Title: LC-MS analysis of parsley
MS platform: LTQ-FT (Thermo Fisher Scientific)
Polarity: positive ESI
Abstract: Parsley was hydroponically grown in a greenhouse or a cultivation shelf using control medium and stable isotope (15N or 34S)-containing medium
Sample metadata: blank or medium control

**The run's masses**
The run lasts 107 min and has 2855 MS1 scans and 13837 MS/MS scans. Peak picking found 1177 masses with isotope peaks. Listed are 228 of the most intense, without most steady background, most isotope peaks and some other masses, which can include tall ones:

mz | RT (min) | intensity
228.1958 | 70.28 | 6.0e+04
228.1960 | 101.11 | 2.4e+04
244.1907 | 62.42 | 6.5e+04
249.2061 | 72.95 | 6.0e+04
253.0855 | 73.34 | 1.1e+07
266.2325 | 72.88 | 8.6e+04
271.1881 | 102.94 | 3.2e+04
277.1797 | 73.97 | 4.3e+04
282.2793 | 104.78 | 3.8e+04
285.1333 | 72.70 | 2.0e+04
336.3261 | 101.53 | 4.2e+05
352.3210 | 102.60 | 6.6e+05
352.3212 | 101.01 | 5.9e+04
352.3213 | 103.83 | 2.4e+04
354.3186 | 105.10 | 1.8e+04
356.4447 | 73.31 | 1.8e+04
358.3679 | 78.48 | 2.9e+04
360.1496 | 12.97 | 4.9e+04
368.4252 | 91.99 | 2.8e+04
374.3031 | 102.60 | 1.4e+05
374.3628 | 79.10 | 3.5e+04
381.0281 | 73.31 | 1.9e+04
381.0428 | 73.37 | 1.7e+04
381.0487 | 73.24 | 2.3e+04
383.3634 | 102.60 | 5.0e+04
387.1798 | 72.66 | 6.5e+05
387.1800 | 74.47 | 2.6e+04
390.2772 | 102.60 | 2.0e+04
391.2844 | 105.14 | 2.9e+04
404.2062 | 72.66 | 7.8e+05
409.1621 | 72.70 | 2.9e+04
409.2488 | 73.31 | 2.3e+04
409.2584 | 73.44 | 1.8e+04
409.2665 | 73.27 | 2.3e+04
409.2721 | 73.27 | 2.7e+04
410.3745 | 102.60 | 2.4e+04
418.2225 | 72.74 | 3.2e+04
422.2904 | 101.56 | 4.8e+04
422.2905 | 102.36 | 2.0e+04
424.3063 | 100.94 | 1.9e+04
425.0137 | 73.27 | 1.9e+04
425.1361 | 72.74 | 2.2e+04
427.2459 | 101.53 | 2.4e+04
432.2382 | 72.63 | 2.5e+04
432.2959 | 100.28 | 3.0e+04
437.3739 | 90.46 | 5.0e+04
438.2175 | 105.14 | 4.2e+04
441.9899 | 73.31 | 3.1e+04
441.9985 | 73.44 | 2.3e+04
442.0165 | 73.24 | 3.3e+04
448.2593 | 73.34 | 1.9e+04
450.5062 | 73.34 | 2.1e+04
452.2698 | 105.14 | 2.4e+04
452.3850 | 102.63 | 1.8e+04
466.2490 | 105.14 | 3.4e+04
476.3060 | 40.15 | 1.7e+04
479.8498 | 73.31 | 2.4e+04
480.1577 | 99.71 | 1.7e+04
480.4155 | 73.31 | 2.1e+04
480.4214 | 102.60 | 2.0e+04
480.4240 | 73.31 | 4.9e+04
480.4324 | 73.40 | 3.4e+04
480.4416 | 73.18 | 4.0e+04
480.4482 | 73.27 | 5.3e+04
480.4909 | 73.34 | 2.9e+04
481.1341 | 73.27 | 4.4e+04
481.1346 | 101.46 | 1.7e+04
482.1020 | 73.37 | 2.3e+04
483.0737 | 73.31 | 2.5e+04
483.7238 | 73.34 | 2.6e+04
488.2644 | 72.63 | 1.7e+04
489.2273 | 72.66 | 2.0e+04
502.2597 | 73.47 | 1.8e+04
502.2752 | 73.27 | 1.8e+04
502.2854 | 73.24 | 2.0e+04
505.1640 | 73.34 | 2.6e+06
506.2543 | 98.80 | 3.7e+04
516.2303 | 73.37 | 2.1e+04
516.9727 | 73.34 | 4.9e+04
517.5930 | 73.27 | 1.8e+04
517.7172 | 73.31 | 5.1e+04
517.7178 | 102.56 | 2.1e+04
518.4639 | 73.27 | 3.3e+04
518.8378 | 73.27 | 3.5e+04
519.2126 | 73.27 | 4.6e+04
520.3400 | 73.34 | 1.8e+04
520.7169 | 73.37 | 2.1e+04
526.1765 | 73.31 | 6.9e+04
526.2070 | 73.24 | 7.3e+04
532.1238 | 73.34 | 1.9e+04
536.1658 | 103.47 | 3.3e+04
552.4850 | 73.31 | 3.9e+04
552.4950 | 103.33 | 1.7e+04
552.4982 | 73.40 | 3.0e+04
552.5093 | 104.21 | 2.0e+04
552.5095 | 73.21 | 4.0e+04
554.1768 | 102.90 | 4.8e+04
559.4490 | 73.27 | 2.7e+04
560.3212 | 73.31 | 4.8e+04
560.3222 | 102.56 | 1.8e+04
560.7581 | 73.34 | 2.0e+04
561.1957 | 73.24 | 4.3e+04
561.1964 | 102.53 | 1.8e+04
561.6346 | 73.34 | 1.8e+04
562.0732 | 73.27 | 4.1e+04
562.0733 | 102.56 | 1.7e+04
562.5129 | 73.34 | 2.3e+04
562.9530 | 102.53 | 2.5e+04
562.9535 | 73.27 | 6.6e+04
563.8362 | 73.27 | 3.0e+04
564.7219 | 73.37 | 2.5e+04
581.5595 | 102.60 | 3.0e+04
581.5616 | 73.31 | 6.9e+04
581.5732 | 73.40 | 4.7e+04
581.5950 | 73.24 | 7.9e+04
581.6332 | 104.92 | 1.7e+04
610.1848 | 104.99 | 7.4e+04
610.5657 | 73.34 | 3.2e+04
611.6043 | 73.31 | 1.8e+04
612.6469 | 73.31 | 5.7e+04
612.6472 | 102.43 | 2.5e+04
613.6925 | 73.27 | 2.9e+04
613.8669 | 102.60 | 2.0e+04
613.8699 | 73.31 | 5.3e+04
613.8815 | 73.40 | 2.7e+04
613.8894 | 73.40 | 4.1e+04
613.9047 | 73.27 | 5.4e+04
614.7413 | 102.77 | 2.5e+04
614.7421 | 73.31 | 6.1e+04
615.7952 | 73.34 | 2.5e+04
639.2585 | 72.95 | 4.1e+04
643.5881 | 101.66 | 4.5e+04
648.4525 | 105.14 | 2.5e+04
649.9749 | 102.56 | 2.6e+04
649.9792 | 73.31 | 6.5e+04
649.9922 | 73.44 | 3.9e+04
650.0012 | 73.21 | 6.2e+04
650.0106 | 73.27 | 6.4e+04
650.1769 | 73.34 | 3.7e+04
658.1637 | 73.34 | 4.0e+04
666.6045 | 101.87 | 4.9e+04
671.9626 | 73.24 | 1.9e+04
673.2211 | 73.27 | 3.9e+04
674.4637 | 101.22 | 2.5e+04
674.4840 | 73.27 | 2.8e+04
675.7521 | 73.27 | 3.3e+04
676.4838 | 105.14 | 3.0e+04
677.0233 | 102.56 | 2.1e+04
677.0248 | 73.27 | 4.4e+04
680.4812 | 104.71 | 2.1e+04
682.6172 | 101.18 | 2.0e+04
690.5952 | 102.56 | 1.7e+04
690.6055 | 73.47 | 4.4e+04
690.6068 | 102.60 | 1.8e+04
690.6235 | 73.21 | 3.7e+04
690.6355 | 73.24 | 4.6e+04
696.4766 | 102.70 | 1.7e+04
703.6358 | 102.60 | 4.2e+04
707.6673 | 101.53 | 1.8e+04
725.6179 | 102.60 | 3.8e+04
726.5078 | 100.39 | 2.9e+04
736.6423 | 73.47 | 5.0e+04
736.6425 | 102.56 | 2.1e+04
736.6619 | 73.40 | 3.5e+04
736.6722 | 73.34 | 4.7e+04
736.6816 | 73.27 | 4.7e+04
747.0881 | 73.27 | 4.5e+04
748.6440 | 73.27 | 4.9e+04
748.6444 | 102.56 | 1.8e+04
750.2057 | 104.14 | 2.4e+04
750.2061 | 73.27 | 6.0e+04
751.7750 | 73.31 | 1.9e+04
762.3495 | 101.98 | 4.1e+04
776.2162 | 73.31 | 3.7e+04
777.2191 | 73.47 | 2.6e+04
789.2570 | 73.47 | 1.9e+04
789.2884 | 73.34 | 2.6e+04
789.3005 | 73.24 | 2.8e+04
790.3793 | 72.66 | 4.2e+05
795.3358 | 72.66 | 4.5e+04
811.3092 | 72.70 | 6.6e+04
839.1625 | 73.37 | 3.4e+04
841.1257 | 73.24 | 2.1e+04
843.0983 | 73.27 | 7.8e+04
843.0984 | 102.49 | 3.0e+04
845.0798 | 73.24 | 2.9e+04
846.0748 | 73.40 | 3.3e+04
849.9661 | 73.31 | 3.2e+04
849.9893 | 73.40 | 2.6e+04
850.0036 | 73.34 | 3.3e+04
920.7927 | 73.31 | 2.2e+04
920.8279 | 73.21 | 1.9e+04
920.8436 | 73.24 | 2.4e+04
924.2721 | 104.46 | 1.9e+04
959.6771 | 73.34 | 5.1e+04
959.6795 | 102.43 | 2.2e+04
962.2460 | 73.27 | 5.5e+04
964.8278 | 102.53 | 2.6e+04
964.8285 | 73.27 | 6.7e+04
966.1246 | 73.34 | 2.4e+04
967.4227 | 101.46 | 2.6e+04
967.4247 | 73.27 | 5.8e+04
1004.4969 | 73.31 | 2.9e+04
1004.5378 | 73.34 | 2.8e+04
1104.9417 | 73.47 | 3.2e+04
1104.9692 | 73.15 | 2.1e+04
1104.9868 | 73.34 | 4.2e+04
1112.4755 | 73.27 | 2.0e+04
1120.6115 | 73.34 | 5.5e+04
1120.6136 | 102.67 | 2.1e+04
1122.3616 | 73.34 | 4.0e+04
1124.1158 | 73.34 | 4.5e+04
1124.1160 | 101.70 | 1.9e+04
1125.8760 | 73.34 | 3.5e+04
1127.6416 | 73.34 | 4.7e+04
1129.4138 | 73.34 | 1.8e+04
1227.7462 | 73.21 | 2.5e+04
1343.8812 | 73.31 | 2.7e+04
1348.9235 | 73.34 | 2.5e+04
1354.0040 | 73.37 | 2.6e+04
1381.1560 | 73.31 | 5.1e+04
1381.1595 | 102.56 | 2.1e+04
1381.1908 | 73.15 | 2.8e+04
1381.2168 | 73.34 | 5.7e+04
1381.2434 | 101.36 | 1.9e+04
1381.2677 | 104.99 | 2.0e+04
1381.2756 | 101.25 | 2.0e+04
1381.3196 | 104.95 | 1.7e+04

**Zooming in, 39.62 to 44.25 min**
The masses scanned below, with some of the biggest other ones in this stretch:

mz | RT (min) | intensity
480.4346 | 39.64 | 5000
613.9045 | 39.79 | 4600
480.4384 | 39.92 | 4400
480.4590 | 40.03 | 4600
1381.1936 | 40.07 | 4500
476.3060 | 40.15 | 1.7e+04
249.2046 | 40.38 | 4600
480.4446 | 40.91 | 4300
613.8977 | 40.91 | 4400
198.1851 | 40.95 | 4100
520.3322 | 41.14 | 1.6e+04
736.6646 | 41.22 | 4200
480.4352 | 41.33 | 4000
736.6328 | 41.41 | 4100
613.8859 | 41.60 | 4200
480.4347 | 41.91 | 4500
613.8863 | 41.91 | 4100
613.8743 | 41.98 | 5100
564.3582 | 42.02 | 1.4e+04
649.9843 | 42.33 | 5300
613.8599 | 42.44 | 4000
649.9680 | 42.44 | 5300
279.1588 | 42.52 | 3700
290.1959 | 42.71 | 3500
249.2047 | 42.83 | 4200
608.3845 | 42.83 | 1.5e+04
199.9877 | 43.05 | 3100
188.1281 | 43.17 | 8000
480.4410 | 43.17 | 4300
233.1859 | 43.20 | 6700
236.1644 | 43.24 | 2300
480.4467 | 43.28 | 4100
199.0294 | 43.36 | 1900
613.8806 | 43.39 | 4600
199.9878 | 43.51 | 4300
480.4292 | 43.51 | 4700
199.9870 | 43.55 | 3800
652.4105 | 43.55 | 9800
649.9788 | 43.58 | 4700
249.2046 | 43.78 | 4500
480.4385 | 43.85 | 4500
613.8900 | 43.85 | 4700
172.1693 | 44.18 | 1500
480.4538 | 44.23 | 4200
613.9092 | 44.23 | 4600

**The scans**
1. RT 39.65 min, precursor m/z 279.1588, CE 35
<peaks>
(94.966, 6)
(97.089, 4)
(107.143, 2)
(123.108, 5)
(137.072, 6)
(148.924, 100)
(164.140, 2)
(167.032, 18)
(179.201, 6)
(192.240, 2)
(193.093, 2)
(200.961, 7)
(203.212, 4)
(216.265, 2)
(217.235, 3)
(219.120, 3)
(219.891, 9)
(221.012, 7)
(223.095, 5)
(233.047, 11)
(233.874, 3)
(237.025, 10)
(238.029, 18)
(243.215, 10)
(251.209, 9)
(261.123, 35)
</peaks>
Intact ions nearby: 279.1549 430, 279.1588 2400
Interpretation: Tentative composition C16H23O4+. This spectrum alone may not be enough to confirm it. Some main peaks are unassigned, so the spectrum may be mixed.

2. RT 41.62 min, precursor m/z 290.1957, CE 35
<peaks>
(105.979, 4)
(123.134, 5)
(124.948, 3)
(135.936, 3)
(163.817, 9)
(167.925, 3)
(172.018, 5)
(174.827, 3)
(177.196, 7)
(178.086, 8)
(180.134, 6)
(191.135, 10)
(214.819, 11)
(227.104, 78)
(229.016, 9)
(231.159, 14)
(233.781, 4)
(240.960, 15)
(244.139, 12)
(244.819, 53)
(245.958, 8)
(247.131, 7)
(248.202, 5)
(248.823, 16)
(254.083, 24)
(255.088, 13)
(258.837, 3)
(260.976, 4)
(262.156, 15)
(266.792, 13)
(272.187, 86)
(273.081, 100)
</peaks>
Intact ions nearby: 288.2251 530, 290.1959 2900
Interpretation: Tentative composition C14H28NO5+. Some main peaks are unassigned, so the spectrum may be mixed.

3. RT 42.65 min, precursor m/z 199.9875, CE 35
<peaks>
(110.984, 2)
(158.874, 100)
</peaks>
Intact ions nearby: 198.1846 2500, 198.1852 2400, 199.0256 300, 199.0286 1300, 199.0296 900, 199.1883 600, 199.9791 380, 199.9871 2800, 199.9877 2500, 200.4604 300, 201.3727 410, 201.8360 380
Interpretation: Reads as inorganic or metal-containing ion. This scan alone may not settle the call. Estimated probability 0.78. The spectrum may be mixed.

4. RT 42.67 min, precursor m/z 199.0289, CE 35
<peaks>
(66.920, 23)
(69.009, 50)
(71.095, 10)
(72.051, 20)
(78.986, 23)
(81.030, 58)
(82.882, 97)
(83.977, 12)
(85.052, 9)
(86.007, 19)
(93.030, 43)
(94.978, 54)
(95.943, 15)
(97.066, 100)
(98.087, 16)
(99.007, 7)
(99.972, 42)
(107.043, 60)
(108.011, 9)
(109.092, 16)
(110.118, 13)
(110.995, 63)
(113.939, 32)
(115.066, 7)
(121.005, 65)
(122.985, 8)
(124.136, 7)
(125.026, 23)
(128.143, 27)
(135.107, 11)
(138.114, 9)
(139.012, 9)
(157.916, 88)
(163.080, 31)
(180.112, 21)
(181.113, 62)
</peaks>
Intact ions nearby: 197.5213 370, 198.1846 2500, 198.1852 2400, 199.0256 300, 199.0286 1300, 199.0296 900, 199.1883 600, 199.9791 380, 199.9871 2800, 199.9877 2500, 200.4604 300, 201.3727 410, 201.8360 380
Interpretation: Unknown. The spectrum may be mixed.

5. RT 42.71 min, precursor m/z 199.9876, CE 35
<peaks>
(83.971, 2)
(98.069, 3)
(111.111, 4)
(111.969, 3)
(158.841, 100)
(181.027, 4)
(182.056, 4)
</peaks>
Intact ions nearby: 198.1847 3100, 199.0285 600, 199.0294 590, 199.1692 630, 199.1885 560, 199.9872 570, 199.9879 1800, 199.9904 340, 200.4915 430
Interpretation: Reads as inorganic or metal-containing ion. This scan alone may not settle the call. Estimated probability 0.78. The spectrum may be mixed.

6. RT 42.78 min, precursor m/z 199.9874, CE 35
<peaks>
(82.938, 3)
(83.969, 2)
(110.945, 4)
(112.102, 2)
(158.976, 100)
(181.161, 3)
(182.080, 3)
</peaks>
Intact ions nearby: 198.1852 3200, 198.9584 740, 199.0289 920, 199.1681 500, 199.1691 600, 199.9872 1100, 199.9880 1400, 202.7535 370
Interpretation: Reads as inorganic or metal-containing ion. This scan alone may not settle the call. Estimated probability 0.78.

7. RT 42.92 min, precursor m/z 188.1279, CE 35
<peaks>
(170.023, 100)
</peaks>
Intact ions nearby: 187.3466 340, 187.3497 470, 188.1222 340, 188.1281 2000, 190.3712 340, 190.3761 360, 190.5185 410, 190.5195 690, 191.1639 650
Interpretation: Tentative composition C9H18NO3+. This scan alone may not settle the call. Some main peaks are unassigned, so the spectrum may be mixed.

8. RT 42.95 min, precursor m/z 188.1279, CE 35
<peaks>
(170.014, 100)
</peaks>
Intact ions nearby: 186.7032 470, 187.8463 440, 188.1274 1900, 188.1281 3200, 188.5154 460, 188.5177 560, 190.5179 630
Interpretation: Tentative composition C9H18NO3+. This scan alone may not settle the call. Some main peaks are unassigned, so the spectrum may be mixed. The spectrum may be mixed.

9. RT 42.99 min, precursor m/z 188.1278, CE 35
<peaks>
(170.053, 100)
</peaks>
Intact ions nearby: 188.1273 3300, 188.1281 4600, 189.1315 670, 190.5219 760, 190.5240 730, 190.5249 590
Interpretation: Tentative composition C9H18NO3+. This scan alone may not settle the call. Some main peaks are unassigned, so the spectrum may be mixed.

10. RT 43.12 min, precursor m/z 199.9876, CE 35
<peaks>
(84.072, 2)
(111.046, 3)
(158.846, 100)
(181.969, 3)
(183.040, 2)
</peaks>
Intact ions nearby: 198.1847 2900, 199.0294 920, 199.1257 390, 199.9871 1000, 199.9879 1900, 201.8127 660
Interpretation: Reads as inorganic or metal-containing ion. This scan alone may not settle the call. Estimated probability 0.78.

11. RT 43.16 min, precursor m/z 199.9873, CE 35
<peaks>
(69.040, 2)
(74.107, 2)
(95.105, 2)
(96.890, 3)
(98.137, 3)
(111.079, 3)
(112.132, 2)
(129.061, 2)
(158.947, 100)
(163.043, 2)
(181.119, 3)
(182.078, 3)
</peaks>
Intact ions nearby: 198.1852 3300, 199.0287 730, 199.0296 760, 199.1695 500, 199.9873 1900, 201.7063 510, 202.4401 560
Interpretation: Reads as inorganic or metal-containing ion. This scan alone may not settle the call. Estimated probability 0.78.

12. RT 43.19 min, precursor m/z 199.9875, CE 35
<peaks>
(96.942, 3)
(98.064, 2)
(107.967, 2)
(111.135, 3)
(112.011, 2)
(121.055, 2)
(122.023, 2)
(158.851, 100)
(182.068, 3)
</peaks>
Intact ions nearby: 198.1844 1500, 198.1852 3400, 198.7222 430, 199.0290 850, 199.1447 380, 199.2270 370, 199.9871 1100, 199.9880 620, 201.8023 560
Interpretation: Reads as inorganic or metal-containing ion. This scan alone may not settle the call. Estimated probability 0.78.

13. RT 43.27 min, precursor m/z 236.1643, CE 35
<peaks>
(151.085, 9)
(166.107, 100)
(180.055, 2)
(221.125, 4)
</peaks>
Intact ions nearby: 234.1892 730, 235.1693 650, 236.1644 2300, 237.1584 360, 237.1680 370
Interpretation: Tentative composition C14H22NO2+. Some main peaks are unassigned, so the spectrum may be mixed.

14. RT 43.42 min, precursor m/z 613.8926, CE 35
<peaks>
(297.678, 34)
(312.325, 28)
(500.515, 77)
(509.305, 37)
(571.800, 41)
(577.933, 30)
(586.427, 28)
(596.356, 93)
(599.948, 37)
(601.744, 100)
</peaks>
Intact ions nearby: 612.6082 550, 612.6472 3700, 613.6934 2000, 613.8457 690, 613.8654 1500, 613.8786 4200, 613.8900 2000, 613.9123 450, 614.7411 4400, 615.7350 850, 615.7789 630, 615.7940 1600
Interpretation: Reads as inorganic or metal-containing ion. Estimated probability 0.65. The spectrum may be mixed.

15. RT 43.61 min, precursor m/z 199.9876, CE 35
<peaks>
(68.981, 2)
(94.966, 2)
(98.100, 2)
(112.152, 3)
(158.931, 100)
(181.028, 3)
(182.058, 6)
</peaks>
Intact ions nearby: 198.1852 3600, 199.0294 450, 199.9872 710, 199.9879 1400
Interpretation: Reads as inorganic or metal-containing ion. This scan alone may not settle the call. Estimated probability 0.78.

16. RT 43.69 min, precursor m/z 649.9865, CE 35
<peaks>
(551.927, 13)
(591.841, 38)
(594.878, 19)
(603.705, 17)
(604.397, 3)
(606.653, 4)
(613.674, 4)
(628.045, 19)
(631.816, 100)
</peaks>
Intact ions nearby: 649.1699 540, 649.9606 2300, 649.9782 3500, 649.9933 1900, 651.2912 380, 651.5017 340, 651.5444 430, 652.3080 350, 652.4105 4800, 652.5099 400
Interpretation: Reads as inorganic or metal-containing ion. Estimated probability 0.65.

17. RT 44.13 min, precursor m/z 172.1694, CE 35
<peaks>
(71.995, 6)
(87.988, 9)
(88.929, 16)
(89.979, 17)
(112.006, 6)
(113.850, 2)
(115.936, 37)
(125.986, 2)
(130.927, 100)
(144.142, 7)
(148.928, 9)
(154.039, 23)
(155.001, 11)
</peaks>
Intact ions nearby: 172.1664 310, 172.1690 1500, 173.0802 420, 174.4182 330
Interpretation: Tentative composition C10H22NO+. This scan alone may not settle the call. Some main peaks are unassigned, so the spectrum may be mixed.

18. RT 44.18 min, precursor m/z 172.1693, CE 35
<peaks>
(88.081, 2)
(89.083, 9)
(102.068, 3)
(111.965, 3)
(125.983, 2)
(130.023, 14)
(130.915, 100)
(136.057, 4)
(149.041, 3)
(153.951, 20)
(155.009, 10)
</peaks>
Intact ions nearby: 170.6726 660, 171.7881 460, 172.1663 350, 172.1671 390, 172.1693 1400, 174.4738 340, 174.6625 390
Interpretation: Tentative composition C10H22NO+. Some main peaks are unassigned, so the spectrum may be mixed.

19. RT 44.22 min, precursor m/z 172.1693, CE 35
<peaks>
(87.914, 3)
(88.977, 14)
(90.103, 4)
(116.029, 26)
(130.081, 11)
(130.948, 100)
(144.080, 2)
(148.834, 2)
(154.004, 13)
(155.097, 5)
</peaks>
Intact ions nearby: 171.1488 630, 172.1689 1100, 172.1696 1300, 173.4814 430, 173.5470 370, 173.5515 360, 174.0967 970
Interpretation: Tentative composition C10H22NO+. Some main peaks are unassigned, so the spectrum may be mixed.

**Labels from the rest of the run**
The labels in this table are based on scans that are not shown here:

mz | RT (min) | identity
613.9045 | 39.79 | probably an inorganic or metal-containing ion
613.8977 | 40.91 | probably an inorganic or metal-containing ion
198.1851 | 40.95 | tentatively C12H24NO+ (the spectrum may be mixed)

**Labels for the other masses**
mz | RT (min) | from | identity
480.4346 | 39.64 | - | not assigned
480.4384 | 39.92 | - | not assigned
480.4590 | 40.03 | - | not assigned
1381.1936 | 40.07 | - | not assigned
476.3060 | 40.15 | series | probably an ethoxylated polymer, one of a series 44.026 Da apart in neutral mass
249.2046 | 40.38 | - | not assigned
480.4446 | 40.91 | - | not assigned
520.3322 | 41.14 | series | probably an ethoxylated polymer, one of a series 44.026 Da apart in neutral mass
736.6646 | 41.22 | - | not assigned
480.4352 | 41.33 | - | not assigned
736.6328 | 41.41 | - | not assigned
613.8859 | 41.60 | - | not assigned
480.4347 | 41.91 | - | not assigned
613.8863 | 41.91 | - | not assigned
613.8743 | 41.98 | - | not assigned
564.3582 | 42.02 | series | probably an ethoxylated polymer, one of a series 44.026 Da apart in neutral mass
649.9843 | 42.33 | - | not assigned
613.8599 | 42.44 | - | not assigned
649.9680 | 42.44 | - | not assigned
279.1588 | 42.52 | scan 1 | tentatively C16H23O4+ (the spectrum may be mixed)
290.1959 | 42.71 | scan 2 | tentatively C14H28NO5+ (the spectrum may be mixed)
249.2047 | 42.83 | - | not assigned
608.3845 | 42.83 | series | probably an ethoxylated polymer, one of a series 44.026 Da apart in neutral mass
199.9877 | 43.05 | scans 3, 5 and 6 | probably an inorganic or metal-containing ion
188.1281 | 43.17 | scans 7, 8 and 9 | tentatively C9H18NO3+ (the spectrum may be mixed)
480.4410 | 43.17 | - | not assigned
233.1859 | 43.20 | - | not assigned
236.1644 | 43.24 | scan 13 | tentatively C14H22NO2+ (the spectrum may be mixed)
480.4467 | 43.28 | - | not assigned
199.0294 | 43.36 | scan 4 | not assigned
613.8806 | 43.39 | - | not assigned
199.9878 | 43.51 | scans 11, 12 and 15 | probably an inorganic or metal-containing ion
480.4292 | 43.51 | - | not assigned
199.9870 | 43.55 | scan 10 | probably an inorganic or metal-containing ion
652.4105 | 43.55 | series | probably an ethoxylated polymer, one of a series 44.026 Da apart in neutral mass
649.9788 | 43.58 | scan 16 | probably an inorganic or metal-containing ion
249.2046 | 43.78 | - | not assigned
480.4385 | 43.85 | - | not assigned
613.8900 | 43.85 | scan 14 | probably an inorganic or metal-containing ion
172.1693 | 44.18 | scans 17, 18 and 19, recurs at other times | tentatively C10H22NO+ (the spectrum may be mixed) (perhaps background, or a peak's tail)
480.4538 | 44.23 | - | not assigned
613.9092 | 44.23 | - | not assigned